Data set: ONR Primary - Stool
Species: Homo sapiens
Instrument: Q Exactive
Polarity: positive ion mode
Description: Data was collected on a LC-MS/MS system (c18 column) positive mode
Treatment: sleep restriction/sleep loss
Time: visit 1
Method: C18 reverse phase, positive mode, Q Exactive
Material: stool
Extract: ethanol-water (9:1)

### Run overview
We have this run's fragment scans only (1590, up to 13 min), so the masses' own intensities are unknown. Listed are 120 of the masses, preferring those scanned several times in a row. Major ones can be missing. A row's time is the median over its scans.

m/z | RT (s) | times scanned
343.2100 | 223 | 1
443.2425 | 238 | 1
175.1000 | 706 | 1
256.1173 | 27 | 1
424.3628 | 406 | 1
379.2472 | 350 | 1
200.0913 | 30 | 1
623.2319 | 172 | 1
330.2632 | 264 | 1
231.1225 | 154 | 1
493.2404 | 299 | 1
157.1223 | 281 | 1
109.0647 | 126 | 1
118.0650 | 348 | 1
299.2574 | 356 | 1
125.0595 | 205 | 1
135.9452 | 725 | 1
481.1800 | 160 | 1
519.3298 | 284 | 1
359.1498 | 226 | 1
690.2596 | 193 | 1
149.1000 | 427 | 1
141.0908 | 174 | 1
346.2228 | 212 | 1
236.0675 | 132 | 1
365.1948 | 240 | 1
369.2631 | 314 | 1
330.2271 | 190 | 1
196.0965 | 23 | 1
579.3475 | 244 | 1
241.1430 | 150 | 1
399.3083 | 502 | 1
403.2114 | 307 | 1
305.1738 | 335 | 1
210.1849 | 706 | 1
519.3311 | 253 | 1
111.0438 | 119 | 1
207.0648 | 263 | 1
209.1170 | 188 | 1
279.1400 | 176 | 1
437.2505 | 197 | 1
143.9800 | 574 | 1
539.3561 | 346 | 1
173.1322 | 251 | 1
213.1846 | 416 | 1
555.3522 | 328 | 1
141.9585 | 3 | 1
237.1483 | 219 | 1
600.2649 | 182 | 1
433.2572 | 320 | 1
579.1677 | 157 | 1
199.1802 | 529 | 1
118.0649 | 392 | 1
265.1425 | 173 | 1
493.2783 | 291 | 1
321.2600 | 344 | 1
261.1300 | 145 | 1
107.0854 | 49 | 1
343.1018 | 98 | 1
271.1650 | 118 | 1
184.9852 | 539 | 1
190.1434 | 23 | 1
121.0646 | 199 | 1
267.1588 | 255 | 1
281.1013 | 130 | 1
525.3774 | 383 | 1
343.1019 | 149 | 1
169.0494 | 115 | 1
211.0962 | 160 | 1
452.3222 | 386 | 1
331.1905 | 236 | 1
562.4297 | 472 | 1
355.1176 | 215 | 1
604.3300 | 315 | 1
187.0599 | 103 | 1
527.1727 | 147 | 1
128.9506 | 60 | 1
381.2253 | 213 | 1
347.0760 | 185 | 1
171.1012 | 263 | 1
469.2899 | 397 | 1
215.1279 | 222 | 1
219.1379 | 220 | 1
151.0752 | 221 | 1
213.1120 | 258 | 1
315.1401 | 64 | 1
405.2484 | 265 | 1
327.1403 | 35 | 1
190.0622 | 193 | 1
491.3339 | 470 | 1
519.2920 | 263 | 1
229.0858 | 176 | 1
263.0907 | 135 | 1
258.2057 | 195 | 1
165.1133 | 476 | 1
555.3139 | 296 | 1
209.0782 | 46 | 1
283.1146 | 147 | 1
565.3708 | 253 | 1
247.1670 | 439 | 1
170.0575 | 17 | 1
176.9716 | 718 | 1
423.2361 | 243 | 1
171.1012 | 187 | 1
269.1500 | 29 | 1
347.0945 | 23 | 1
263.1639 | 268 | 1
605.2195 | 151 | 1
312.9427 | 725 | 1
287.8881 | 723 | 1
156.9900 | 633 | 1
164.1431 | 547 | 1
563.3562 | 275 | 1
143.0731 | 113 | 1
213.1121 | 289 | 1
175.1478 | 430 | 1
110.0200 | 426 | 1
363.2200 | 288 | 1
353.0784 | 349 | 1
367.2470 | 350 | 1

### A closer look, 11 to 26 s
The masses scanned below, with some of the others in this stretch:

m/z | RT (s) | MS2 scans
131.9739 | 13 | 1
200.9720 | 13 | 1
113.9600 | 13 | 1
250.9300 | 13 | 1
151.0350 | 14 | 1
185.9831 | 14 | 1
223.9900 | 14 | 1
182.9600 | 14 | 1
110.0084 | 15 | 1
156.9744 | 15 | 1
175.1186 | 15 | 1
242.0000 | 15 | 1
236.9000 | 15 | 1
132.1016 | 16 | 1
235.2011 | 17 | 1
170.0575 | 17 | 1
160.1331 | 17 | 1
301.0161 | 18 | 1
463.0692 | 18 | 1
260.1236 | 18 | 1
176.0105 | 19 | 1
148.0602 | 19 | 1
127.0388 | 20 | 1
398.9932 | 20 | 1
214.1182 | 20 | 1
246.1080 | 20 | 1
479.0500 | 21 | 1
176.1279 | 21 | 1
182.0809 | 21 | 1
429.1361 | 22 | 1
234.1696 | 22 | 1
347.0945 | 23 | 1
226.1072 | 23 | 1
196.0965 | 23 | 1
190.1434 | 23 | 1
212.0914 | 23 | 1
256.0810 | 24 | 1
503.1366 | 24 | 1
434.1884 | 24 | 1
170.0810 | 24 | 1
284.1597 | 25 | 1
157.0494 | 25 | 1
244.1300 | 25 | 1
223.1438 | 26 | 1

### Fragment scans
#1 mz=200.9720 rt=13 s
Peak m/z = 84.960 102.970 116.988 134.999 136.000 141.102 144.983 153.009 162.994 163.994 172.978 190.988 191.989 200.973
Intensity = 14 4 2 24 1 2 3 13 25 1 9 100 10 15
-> Likely magnesium adduct ion: MgC8H3NO2S+. Confidence 0.62.

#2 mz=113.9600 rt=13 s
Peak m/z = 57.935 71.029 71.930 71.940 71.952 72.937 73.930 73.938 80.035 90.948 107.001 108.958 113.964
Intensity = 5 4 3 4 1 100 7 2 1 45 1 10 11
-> Reads as inorganic or metal-containing ion. Confidence 0.80.

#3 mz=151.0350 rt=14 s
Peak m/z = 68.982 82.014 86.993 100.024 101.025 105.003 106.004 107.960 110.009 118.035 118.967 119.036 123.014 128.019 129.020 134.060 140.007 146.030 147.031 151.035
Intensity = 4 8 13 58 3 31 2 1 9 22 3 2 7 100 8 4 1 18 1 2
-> Likely magnesium adduct ion: MgC5H7N2O2+. Confidence 0.79.

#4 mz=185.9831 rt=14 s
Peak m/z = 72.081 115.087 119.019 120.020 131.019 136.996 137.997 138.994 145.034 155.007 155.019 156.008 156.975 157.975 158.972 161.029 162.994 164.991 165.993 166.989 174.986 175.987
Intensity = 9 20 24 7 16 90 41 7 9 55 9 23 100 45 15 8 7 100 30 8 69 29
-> Losses from the precursor: HCN to 158.972.

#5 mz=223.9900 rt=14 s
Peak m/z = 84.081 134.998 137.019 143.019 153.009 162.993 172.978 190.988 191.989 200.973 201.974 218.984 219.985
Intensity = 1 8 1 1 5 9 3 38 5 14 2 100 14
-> Reads as metal adduct ion. Confidence 0.58.

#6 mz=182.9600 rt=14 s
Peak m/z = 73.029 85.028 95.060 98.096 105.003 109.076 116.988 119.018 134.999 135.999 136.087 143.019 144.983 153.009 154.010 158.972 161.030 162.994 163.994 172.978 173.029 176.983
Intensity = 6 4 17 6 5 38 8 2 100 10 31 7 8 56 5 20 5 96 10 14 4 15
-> Likely calcium adduct ion: CaC6H2NO2Na+. Confidence 0.59.

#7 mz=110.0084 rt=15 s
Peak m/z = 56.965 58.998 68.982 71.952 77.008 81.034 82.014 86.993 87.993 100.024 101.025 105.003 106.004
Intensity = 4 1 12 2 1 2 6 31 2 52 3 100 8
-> Likely magnesium adduct ion: MgC3H4NO2+. Confidence 0.96.

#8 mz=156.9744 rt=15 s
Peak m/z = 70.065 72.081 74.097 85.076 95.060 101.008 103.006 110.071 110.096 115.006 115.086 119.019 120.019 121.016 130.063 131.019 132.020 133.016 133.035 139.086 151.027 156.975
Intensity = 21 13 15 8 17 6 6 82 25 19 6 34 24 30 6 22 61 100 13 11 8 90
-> Unassigned.

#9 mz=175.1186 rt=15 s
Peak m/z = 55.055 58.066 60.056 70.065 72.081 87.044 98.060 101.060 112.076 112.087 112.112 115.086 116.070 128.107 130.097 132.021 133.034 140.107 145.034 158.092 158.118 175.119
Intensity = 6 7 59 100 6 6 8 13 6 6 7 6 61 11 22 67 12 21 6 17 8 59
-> Likely Arginine, NC(N)=NCCCC(N)C(=O)O (C6H14N4O2, [M+H]+). Confidence 0.86.
Possible structures for C6H14N4O2 [M+H]+ (probability): Arginine, NC(N)=NCCCC(N)C(=O)O, p=0.86; other, p=0.14
Assigned peaks: m/z 175.119 C6H15N4O2+ precursor; m/z 158.092 C6H12N3O2+ (loss of NH3); m/z 130.097 C5H12N3O+ (loss of CH3NO); m/z 116.070 C5H10NO2+ (loss of CH5N3); m/z 115.086 C5H11N2O+ (loss of CH4N2O); m/z 112.087 C5H10N3+ (loss of CH5NO2); m/z 98.060 C5H8NO+ (loss of CH7N3O); m/z 87.044 C4H7O2+ (loss of C2H8N4); m/z 72.081 C4H10N+; m/z 70.065 C4H8N+; m/z 58.066 C3H8N+; m/z 55.055 C4H7+

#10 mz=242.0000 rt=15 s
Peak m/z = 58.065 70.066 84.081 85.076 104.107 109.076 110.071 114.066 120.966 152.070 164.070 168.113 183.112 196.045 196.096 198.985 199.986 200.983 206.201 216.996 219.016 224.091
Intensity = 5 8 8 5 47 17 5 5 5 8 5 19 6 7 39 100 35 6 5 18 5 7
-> Reads as inorganic or metal-containing ion. This scan alone may not settle the call. Confidence 0.78.

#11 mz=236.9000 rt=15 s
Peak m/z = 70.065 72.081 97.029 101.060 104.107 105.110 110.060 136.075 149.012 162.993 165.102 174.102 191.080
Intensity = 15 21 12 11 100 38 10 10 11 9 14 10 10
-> No confident match or formula.

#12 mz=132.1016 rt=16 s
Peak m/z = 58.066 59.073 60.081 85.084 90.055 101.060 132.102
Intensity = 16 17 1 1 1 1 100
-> Likely Beta-alanine betaine, C[N+](C)(C)CCC(=O)[O-] or a close isomer (C6H13NO2, [M+H]+). Confidence 0.73. Class: Organonitrogen compounds.
Assigned peaks: m/z 132.102 C6H14NO2+ precursor; m/z 90.055 C3H8NO2+ (loss of C3H6); m/z 60.081 C3H10N+ protonated trimethylamine; m/z 58.066 C3H8N+ dimethyliminium

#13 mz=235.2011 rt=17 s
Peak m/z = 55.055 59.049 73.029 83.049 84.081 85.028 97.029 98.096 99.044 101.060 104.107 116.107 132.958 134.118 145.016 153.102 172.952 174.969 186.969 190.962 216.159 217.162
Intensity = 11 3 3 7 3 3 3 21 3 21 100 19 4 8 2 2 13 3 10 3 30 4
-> Tentative composition C11H27N2O3+. Confidence 0.51.
Assigned peaks: m/z 134.118 C6H16NO2+; m/z 116.107 C6H14NO+; m/z 104.107 C5H14NO+; m/z 101.060 C5H9O2+; m/z 98.096 C6H12N+; m/z 83.049 C5H7O+; m/z 55.055 C4H7+

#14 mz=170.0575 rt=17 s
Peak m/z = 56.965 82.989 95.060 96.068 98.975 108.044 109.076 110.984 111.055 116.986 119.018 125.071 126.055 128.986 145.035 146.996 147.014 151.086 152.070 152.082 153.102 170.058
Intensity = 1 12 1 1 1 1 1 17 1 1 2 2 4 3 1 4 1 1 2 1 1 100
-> Elutes with scan 12, and together they fit one molecule, C6H13NO2, as [M+H]+ there and [M+K]+ here. Likely Beta-alanine betaine, C[N+](C)(C)CCC(=O)[O-] or a close isomer (C6H13NO2, [M+K]+). Confidence 0.72. Class: Organonitrogen compounds. This ion alone may not settle the call.
Assigned peaks: m/z 170.058 C6H13KNO2+ precursor; m/z 110.984 C3H4KO2+ (loss of C3H9N); m/z 82.989 C2H4KO+ (loss of C4H9NO)

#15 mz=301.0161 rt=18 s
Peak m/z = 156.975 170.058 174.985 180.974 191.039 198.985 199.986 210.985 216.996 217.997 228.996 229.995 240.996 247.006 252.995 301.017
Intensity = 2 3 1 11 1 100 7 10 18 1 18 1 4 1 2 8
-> Ranked ion formulas (unconfirmed): C9H10NaO10+ 0.59. If right, neutral C9H10O10, [M+Na]+. Assuming C9H10NaO10+: fragment formulas: 228.996 C6H6NaO8+, 216.996 C5H6NaO8+, 210.985 C6H4NaO7+, 198.985 C5H4NaO7+.

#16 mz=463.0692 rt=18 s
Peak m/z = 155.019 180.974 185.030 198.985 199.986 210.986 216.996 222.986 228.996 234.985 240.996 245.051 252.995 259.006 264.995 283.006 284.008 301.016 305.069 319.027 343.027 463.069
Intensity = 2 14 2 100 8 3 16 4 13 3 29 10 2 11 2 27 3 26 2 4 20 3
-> Ranked ion formulas (unconfirmed): C19H21ClN2NaO6S+ 0.09. Losses from the precursor: C6H10O5 to 301.016, C6H12O6 to 283.006.

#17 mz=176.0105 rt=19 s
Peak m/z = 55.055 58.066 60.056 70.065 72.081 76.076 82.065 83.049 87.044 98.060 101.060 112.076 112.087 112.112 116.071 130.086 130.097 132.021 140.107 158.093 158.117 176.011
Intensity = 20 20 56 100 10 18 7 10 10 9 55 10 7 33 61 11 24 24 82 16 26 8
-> Losses from the precursor: CO2 to 132.021. Fragments with one fitting formula: 87.044 C4H7O2+, 83.049 C5H7O+, 55.055 C4H7+.

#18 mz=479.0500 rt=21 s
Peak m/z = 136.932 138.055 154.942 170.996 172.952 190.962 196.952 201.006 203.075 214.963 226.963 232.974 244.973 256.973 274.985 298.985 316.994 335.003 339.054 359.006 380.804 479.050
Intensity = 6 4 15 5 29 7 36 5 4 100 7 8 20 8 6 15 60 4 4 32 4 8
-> Reads as inorganic or metal-containing ion. Confidence 0.80.

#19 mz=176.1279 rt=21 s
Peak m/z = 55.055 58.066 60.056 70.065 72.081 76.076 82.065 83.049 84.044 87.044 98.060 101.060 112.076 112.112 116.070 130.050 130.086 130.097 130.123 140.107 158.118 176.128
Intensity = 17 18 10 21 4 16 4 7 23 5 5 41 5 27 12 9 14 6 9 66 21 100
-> Tentatively 5-(2-hydroxypropylamino)pentanoic acid, CC(O)CNCCCCC(=O)O (C8H17NO3, [M+H]+). Confidence 0.60.
Possible structures for C8H17NO3 [M+H]+ (probability): 5-(2-hydroxypropylamino)pentanoic acid, CC(O)CNCCCCC(=O)O, p=0.60; 5-(3-hydroxypropylamino)pentanoic acid, O=C(O)CCCCNCCCO, p=0.09; other, p=0.31
Assigned peaks: m/z 176.128 C8H18NO3+ precursor; m/z 158.118 C8H16NO2+ (loss of H2O); m/z 140.107 C8H14NO+ (loss of 2 H2O); m/z 130.123 C7H16NO+ (loss of CH2O2); m/z 130.086 C6H12NO2+ (loss of C2H6O); m/z 116.070 C5H10NO2+ (loss of C3H8O); m/z 112.112 C7H14N+ (loss of CH2O2 + H2O); m/z 112.076 C6H10NO+; m/z 101.060 C5H9O2+ (loss of C3H9NO); m/z 98.060 C5H8NO+; m/z 87.044 C4H7O2+ (loss of C4H11NO); m/z 84.044 C4H6NO+; m/z 83.049 C5H7O+; m/z 82.065 C5H8N+; m/z 76.076 C3H10NO+; m/z 72.081 C4H10N+; m/z 70.065 C4H8N+; m/z 58.066 C3H8N+; m/z 55.055 C4H7+

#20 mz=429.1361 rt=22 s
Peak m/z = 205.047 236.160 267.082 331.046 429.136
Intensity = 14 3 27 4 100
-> Composition C17H26NaO11+; not identified further. This scan alone may not settle the call.

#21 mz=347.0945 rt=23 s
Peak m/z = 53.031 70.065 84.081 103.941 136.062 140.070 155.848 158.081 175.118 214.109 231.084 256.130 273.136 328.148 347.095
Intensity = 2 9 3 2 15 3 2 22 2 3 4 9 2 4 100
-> Fragments with one fitting formula: 158.081 C7H12NO3+, 140.070 C7H10NO2+, 136.062 C5H6N5+, 84.081 C5H10N+, 70.065 C4H8N+.

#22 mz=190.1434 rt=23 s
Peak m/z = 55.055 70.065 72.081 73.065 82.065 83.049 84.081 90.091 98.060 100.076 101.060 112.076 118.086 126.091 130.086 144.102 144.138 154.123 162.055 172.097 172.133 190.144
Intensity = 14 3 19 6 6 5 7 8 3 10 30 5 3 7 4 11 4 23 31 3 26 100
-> Ion C9H20NO3+, likely [M+H]+ of C9H19NO3; structure open. Confidence 0.97.
Possible structures for C9H19NO3 [M+H]+ (probability): CC(O)C(C)NCCCCC(=O)O (in silico), p=0.08; 5-(4-hydroxybutylamino)pentanoic acid, O=C(O)CCCCNCCCCO, p=0.07; other, p=0.85
Assigned peaks: m/z 190.144 C9H20NO3+ precursor; m/z 172.133 C9H18NO2+ (loss of H2O); m/z 154.123 C9H16NO+ (loss of 2 H2O); m/z 144.138 C8H18NO+ (loss of CH2O2); m/z 144.102 C7H14NO2+ (loss of C2H6O); m/z 130.086 C6H12NO2+ (loss of C3H8O); m/z 126.091 C7H12NO+; m/z 118.086 C5H12NO2+ (loss of C4H8O); m/z 112.076 C6H10NO+; m/z 101.060 C5H9O2+ (loss of C4H11NO); m/z 100.076 C5H10NO+ (loss of C4H10O2); m/z 98.060 C5H8NO+; m/z 90.091 C4H12NO+; m/z 84.081 C5H10N+; m/z 83.049 C5H7O+; m/z 82.065 C5H8N+; m/z 73.065 C4H9O+; m/z 72.081 C4H10N+; m/z 70.065 C4H8N+; m/z 55.055 C4H7+

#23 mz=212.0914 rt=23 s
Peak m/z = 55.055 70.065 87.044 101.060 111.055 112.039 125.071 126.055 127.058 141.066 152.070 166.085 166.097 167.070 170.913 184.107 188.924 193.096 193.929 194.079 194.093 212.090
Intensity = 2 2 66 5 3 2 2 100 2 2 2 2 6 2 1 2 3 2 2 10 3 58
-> Ranked ion formulas (unconfirmed): C10H14NO4+ 0.94. If right, neutral C10H13NO4, [M+H]+. Assuming C10H14NO4+: fragments: 126.055 C6H8NO2+, 101.060 C5H9O2+, 87.044 C4H7O2+.

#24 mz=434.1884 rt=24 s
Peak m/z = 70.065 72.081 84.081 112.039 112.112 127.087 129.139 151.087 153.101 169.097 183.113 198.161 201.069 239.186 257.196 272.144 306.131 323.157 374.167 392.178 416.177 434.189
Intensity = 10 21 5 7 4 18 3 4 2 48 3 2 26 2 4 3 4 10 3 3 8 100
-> Ion C17H32N5O4S2+, likely [M+H]+ of C17H31N5O4S2; structure open. Confidence 0.85. Class: Carboxylic acids and derivatives.
Assigned peaks: m/z 434.189 C17H32N5O4S2+ precursor; m/z 416.177 C17H30N5O3S2+ (loss of H2O); m/z 392.178 C15H30N5O3S2+ (loss of C2H2O); m/z 374.167 C15H28N5O2S2+ (loss of C2H4O2); m/z 323.157 C12H27N4O2S2+; m/z 306.131 C12H24N3O2S2+; m/z 239.186 C12H23N4O+; m/z 198.161 C10H20N3O+; m/z 183.113 C9H15N2O2+; m/z 169.097 C8H13N2O2+; m/z 151.087 C8H11N2O+; m/z 129.139 C7H17N2+; m/z 127.087 C6H11N2O+; m/z 112.112 C7H14N+; m/z 112.039 C5H6NO2+; m/z 84.081 C5H10N+; m/z 72.081 C4H10N+; m/z 70.065 C4H8N+

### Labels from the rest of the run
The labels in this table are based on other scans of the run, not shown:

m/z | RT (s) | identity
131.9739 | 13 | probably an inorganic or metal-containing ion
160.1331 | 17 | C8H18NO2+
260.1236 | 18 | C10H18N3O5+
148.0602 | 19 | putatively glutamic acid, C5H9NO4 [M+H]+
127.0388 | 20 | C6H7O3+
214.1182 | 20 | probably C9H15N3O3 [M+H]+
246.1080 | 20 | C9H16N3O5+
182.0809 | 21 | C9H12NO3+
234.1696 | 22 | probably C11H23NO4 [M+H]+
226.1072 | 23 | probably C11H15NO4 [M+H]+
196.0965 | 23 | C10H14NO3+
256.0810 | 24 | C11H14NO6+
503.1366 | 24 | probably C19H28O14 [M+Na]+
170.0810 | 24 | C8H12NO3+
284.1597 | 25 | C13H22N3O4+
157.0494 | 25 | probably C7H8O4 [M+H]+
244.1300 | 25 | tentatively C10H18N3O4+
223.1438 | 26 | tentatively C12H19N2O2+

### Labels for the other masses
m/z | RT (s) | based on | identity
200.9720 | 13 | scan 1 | probably a magnesium adduct ion
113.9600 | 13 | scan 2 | probably an inorganic or metal-containing ion
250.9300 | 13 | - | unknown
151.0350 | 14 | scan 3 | probably a magnesium adduct ion
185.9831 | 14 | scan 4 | unknown
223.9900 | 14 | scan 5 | probably a metal adduct ion
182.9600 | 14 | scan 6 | probably a calcium adduct ion
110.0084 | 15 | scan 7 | probably a magnesium adduct ion
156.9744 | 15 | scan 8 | unknown
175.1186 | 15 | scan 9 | likely Arginine, C6H14N4O2 [M+H]+
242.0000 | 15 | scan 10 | probably an inorganic or metal-containing ion
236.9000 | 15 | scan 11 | unknown
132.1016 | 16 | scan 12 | likely Beta-alanine betaine or an isomer, C6H13NO2 [M+H]+
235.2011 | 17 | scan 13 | tentatively C11H27N2O3+
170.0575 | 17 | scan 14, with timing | probably [M+K]+ of the molecule that gives 132.1016 (likely Beta-alanine betaine or an isomer)
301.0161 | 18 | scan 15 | unknown
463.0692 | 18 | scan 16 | unknown
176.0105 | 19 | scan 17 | unknown
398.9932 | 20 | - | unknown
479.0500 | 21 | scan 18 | probably an inorganic or metal-containing ion
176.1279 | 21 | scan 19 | tentatively 5-(2-hydroxypropylamino)pentanoic acid, C8H17NO3 [M+H]+
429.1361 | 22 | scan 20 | probably C17H26NaO11+
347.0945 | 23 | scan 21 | unknown
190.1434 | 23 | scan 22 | probably C9H19NO3 [M+H]+
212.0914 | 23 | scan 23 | unknown
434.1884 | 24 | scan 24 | probably C17H31N5O4S2 [M+H]+

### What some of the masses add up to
- At 16 s, 2 masses probably come from one molecule, likely Beta-alanine betaine or an isomer (C6H13NO2): 132.1016 [M+H]+ and 170.0575 [M+K]+.